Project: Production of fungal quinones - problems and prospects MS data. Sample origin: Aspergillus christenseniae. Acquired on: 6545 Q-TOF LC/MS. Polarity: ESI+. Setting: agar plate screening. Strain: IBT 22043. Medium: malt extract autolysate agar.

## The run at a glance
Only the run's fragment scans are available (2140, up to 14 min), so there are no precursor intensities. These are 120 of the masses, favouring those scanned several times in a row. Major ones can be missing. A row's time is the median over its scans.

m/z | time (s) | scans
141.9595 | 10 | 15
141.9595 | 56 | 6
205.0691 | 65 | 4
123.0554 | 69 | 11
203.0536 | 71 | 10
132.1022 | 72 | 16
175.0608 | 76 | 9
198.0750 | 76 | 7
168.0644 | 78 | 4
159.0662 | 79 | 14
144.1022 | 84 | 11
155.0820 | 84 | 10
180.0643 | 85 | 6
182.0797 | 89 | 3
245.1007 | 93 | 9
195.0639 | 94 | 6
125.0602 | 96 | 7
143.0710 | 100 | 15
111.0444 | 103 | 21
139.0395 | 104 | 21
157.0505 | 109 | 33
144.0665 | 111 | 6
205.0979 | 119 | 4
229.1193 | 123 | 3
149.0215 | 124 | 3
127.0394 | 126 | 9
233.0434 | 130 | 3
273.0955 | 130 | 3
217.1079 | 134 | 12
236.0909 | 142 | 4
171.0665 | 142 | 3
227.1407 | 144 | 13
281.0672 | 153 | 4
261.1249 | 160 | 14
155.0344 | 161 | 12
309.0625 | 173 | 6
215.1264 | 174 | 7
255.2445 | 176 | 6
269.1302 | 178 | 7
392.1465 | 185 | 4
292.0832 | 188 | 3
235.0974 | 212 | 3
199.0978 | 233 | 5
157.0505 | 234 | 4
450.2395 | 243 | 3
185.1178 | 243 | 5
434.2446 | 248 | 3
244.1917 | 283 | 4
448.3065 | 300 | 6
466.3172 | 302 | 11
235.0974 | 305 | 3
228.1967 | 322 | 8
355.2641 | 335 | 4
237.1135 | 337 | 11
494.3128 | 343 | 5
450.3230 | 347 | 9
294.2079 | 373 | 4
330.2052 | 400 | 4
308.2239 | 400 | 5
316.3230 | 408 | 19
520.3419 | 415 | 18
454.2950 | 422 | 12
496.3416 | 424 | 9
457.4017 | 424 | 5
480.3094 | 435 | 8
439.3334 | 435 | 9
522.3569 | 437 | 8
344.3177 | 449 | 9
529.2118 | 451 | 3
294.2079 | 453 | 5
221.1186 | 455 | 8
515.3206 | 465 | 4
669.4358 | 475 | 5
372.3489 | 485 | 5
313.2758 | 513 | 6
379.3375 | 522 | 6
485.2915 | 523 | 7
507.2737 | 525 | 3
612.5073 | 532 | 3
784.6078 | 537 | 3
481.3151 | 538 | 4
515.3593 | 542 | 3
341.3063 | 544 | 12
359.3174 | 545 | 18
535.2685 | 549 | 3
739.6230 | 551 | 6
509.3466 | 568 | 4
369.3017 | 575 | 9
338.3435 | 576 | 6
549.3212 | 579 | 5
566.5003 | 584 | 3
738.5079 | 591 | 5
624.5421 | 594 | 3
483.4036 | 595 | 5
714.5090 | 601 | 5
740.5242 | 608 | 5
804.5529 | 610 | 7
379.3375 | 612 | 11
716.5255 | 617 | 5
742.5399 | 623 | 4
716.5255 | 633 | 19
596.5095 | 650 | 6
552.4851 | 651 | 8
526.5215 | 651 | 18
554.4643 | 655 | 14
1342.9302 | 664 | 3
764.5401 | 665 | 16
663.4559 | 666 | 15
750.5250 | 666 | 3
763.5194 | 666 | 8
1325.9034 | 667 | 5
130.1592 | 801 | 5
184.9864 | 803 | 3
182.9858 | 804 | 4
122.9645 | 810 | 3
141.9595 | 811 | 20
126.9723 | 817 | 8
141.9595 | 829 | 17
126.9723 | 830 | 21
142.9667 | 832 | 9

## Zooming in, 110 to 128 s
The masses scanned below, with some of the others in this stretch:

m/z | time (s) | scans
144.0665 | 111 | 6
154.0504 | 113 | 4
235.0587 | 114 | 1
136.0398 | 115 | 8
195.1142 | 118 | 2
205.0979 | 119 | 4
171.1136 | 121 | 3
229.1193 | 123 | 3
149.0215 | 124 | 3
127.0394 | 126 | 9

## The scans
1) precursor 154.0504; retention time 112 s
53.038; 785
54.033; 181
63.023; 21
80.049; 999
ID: C7H8NO3+; most likely C7H7NO3 as [M+H]+. No structure assigned.
Fragment ions: 53.038 C4H5+; 54.033 C3H4N+; 80.049 C5H6N+ (C2H2O3 lost)

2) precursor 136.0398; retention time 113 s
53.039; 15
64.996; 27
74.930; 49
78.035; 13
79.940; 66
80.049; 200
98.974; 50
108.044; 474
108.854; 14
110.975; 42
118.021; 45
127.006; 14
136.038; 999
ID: Ion formula C7H6NO2+; adduct and structure open. This scan alone may not settle the call.
Fragment ions: 80.049 C5H6N+ (C2O2 lost); 108.044 C6H6NO+ (CO lost); 136.038 C7H6NO2+ precursor

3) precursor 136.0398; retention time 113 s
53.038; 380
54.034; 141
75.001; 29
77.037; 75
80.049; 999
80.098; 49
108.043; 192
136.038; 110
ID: Ion formula C7H6NO2+; adduct and structure open.
Fragment ions: 53.038 C4H5+ (C3HNO2 lost); 54.034 C3H4N+ (C4H2O2 lost); 80.049 C5H6N+ (C2O2 lost); 136.038 C7H6NO2+ precursor

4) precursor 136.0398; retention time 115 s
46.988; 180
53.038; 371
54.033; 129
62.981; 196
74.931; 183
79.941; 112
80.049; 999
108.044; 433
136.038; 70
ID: Ion formula C7H6NO2+; adduct and structure open.
Fragment ions: 53.038 C4H5+ (C3HNO2 lost); 54.033 C3H4N+ (C4H2O2 lost); 80.049 C5H6N+ (C2O2 lost); 108.044 C6H6NO+ (CO lost); 136.038 C7H6NO2+ precursor

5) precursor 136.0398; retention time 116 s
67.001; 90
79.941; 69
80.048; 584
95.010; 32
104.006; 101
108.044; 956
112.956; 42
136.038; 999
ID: Ion formula C7H6NO2+; adduct and structure open.
Structure candidates for C7H5NO2 [M+H]+, most likely first: 1H-pyrano[3,4-b]pyrrol-7-one, O=c1occc2cc[nH]c12, p=12%; 2H-pyrano[3,4-c]pyrrol-4-one, O=c1occc2c[nH]cc12, p=9%; pyridine-3,5-dicarbaldehyde, O=Cc1cncc(C=O)c1, p=3%; 4H-furo[3,2-b]pyrrole-5-carbaldehyde, O=Cc1cc2occc2[nH]1, p=3%; not listed, p=73%
Fragment ions: 80.048 C5H6N+ (C2O2 lost); 108.044 C6H6NO+ (CO lost); 136.038 C7H6NO2+ precursor

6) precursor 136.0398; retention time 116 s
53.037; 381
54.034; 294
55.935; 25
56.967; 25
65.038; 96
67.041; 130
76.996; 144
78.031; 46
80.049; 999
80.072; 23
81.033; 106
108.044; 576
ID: Ion formula C7H6NO2+; adduct and structure open.
Fragment ions: 53.037 C4H5+ (C3HNO2 lost); 54.034 C3H4N+ (C4H2O2 lost); 65.038 C5H5+ (C2HNO2 lost); 80.049 C5H6N+ (C2O2 lost); 81.033 C5H5O+ (C2HNO lost); 108.044 C6H6NO+ (CO lost)

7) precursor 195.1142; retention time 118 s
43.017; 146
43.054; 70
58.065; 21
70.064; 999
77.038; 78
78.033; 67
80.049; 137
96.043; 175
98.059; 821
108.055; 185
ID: Best ion formula, uncertain: C10H15N2O2+.
Fragment ions: 43.017 C2H3O+; 43.054 C3H7+; 70.064 C4H8N+; 77.038 C6H5+; 78.033 C5H4N+; 80.049 C5H6N+; 96.043 C5H6NO+ (C5H9NO lost); 98.059 C5H8NO+ (C5H7NO lost)

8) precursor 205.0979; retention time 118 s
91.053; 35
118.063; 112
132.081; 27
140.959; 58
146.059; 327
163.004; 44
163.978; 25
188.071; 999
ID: [M+H]+, C11H12N2O2, NC(Cc1c[nH]c2ccccc12)C(=O)O, Tryptophan [level 2] Alternative with the same formula: O=C(O)CNCc1c[nH]c2ccccc12. (Indoles and derivatives).
Fragment ions: 146.059 C9H8NO+ (C2H5NO lost)

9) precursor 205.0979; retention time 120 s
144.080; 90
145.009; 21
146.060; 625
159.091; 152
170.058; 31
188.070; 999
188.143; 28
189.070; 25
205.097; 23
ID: Tryptophan, C11H12N2O2, [M+H]+, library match (level 2). SMILES NC(Cc1c[nH]c2ccccc12)C(=O)O Could also be O=C(O)CNCc1c[nH]c2ccccc12.
Fragment ions: 144.080 C10H10N+ (CH3NO2 lost); 146.060 C9H8NO+ (C2H5NO lost); 159.091 C10H11N2+ (CH2O2 lost); 170.058 C11H8NO+ (H2O + NH3 lost); 188.070 C11H10NO2+ (NH3 lost); 205.097 C11H13N2O2+ precursor

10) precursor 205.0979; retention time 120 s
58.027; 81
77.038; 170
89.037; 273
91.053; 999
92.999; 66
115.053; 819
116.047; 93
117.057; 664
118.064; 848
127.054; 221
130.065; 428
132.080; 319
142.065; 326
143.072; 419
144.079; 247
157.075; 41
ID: C11H13N2O2+; most likely C11H12N2O2 as [M+H]+. No structure assigned.
Fragment ions: 58.027 C2H4NO+; 77.038 C6H5+; 89.037 C7H5+; 91.053 C7H7+; 115.053 C9H7+ (C2H6N2O2 lost); 117.057 C8H7N+•; 118.064 C8H8N+ (C3H5NO2 lost); 127.054 C10H7+ (CH6N2O2 lost); 130.065 C9H8N+ (C2H5NO2 lost); 132.080 C9H10N+ (C2H3NO2 lost); 143.072 C10H9N+•; 144.079 C10H10N+ (CH3NO2 lost); 157.075 C10H9N2+ (CH4O2 lost)

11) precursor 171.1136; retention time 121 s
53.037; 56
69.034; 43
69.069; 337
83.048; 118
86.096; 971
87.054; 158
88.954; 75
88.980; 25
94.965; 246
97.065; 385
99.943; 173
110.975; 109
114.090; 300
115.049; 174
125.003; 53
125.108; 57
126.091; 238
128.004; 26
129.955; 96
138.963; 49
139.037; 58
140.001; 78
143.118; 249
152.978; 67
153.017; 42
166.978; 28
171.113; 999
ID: Ion formula C8H15N2O2+; adduct and structure open.
Fragment ions: 53.037 C4H5+; 69.034 C4H5O+; 69.069 C5H9+; 83.048 C5H7O+ (C3H8N2O lost); 86.096 C5H12N+ (C3H3NO2 lost); 87.054 C3H7N2O+ (C5H8O lost); 97.065 C6H9O+ (C2H6N2O lost); 114.090 C6H12NO+ (C2H3NO lost); 115.049 C4H7N2O2+ (C4H8 lost); 126.091 C7H12NO+ (CH3NO lost); 143.118 C7H15N2O+ (CO lost); 171.113 C8H15N2O2+ precursor

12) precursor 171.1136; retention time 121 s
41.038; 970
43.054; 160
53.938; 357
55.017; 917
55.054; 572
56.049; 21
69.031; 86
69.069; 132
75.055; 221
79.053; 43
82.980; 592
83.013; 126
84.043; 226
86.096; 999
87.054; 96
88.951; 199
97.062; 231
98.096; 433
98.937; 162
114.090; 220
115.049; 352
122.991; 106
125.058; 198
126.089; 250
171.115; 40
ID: Ion formula C8H15N2O2+; adduct and structure open.
Fragment ions: 41.038 C3H5+; 43.054 C3H7+; 55.017 C3H3O+; 55.054 C4H7+; 69.069 C5H9+; 75.055 C2H7N2O+ (C6H8O lost); 79.053 C6H7+ (C2H8N2O2 lost); 83.013 C4H3O2+ (C4H12N2 lost); 84.043 C4H6NO+ (C4H9NO lost); 86.096 C5H12N+ (C3H3NO2 lost); 87.054 C3H7N2O+ (C5H8O lost); 98.096 C6H12N+ (C2H3NO2 lost); 114.090 C6H12NO+ (C2H3NO lost); 115.049 C4H7N2O2+ (C4H8 lost)

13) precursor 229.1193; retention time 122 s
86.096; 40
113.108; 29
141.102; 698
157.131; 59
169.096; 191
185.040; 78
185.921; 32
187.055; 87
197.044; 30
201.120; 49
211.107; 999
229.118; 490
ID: C10H17N2O4+; most likely C10H16N2O4 as [M+H]+. No structure assigned. Likely class: Carboxylic acids and derivatives. This scan alone may not settle the call.
Structure candidates for C10H16N2O4 [M+H]+, most likely first: CC(C)CC1NC(=O)C(CC(=O)O)NC1=O, p=39%; 2-(5-butan-2-yl-3,6-dioxopiperazin-2-yl)acetic acid, CCC(C)C1NC(=O)C(CC(=O)O)NC1=O (in silico), p=3%; not listed, p=58%
Fragment ions: 86.096 C5H12N+; 169.096 C8H13N2O2+ (C2H4O2 lost); 211.107 C10H15N2O3+ (H2O lost); 229.118 C10H17N2O4+ precursor

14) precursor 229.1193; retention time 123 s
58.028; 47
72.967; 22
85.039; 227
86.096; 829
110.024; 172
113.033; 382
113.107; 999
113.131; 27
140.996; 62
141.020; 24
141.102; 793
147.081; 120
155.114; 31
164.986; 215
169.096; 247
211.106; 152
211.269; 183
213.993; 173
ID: C10H17N2O4+; most likely C10H16N2O4 as [M+H]+. No structure assigned. Likely class: Carboxylic acids and derivatives.
Structure candidates for C10H16N2O4 [M+H]+, most likely first: 2-(5-butan-2-yl-3,6-dioxopiperazin-2-yl)acetic acid, CCC(C)C1NC(=O)C(CC(=O)O)NC1=O (in silico), p=10%; CC(C)CC1NC(=O)C(CC(=O)O)NC1=O, p=9%; not listed, p=81%
Fragment ions: 58.028 C2H4NO+; 85.039 C3H5N2O+; 86.096 C5H12N+; 113.033 C4H5N2O2+; 113.107 C6H13N2+; 169.096 C8H13N2O2+ (C2H4O2 lost); 211.106 C10H15N2O3+ (H2O lost)

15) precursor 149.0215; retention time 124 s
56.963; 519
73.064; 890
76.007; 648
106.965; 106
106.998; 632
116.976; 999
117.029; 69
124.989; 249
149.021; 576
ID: Ion formula C6H6NaO3+; adduct and structure open. This ion alone may not settle the call. Much of the strong signal is not assigned to this ion.

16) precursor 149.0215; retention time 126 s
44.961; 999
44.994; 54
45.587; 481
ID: Ion formula C6H6NaO3+; adduct and structure open. This ion alone may not settle the call. Much of the strong signal is not assigned to this ion.

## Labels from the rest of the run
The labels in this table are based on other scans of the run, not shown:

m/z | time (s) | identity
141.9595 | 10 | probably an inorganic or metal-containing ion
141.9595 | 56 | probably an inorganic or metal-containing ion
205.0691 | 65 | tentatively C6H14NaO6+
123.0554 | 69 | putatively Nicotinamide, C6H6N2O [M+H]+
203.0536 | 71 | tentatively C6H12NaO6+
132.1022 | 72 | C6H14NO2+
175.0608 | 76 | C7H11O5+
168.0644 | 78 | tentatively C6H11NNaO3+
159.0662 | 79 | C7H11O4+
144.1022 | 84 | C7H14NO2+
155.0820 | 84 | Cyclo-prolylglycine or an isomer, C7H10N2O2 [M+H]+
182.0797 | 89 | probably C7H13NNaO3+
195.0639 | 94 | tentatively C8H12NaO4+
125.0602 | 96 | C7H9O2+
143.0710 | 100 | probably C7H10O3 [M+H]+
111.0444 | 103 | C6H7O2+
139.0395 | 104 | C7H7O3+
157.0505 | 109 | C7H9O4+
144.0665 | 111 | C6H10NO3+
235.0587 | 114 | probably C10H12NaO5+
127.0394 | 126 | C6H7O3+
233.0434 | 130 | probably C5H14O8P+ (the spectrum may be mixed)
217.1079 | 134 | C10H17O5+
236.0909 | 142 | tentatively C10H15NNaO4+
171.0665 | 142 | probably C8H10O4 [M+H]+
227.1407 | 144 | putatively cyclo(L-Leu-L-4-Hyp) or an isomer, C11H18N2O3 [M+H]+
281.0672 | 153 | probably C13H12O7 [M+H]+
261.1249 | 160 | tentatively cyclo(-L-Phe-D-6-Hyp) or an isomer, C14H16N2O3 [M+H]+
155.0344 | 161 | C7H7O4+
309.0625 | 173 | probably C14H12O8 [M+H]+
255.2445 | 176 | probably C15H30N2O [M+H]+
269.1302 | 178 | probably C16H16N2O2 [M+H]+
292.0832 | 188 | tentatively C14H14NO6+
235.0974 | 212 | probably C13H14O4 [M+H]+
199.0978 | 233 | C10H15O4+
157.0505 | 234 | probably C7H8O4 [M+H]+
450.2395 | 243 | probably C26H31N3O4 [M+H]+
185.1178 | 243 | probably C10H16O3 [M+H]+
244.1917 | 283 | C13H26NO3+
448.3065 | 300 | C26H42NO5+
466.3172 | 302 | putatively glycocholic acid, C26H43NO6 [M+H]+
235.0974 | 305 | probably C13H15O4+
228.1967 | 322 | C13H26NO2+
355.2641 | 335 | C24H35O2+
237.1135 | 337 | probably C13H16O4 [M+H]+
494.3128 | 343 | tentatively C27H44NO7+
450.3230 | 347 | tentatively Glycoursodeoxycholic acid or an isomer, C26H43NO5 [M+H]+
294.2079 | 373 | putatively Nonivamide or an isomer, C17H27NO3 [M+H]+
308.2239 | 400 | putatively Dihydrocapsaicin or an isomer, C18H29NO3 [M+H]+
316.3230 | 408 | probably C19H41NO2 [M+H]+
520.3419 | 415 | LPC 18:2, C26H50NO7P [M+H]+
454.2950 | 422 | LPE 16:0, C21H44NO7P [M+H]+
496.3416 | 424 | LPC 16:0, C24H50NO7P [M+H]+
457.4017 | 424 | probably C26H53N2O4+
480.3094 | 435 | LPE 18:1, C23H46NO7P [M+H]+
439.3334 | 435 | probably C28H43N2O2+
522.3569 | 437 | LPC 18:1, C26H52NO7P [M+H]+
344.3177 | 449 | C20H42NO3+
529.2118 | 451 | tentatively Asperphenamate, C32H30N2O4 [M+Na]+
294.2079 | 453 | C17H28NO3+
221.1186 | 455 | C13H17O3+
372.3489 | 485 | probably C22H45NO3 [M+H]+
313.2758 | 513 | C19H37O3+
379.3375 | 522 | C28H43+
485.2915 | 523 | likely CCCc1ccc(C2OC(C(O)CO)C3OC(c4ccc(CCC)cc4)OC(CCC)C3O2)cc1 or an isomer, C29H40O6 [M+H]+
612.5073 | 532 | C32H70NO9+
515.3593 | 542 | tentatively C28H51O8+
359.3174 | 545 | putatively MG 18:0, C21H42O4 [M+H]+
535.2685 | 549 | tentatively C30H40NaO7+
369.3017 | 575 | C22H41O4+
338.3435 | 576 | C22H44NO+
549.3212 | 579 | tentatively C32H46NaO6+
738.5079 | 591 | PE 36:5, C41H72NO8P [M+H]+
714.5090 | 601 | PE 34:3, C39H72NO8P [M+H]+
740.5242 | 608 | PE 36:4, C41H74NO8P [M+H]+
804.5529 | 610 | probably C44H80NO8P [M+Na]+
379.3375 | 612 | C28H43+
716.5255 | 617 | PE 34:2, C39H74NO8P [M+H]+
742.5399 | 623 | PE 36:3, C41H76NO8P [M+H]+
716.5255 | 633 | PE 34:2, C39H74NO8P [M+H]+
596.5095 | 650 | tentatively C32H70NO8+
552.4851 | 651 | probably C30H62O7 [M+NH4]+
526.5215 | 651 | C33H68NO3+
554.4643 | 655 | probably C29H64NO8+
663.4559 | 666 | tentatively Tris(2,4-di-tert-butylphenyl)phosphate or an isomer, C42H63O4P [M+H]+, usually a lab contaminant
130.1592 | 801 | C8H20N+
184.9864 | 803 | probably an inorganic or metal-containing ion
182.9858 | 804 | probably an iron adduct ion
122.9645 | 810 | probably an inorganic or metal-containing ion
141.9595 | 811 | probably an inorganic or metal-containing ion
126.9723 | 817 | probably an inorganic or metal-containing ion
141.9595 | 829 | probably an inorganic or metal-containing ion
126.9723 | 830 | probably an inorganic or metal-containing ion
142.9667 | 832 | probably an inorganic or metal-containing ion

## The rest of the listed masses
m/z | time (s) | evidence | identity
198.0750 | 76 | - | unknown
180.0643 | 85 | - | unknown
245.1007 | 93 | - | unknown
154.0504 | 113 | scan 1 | probably C7H7NO3 [M+H]+
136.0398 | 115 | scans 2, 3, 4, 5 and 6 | probably C7H6NO2+
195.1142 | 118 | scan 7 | tentatively C10H15N2O2+
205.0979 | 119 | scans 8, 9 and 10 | putatively Tryptophan or an isomer, C11H12N2O2 [M+H]+
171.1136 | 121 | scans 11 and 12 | C8H15N2O2+
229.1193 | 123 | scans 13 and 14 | probably C10H16N2O4 [M+H]+
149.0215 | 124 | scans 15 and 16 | probably C6H6NaO3+ (the spectrum may be mixed)
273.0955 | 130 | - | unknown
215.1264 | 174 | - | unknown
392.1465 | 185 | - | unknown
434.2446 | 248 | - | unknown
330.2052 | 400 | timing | probably [M+Na]+ of the molecule that gives 308.2239 (putatively Dihydrocapsaicin or an isomer)
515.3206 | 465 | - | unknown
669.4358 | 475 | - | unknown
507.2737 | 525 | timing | probably [M+Na]+ of the molecule that gives 485.2915 (C29H40O6)
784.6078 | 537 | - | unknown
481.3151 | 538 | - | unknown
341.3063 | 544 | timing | probably [M+H-H2O]+ of the molecule that gives 359.3174 (putatively MG 18:0)
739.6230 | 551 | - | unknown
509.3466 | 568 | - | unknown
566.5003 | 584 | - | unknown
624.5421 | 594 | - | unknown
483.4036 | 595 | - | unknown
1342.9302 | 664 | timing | probably [2M+NH4]+ of the molecule that gives 663.4559 (tentatively Tris(2,4-di-tert-butylphenyl)phosphate or an isomer), usually a lab contaminant
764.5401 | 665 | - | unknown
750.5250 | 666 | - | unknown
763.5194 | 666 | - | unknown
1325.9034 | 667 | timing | probably [2M+H]+ of the molecule that gives 663.4559 (tentatively Tris(2,4-di-tert-butylphenyl)phosphate or an isomer), usually a lab contaminant

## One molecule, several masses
- At 400 s, 2 masses probably come from one molecule, putatively Dihydrocapsaicin or an isomer (C18H29NO3): 308.2239 [M+H]+ and 330.2052 [M+Na]+.
- At 523 s, 2 masses probably come from one molecule, likely CCCc1ccc(C2OC(C(O)CO)C3OC(c4ccc(CCC)cc4)OC(CCC)C3O2)cc1 or an isomer (C29H40O6): 485.2915 [M+H]+ and 507.2737 [M+Na]+.
- At 545 s, 2 masses probably come from one molecule, putatively MG 18:0 (C21H42O4): 359.3174 [M+H]+ and 341.3063 [M+H-H2O]+.
- At 666 s, 3 masses probably come from one molecule, tentatively Tris(2,4-di-tert-butylphenyl)phosphate or an isomer (C42H63O4P), usually a lab contaminant: 663.4559 [M+H]+, 1325.9034 [2M+H]+ and 1342.9302 [2M+NH4]+.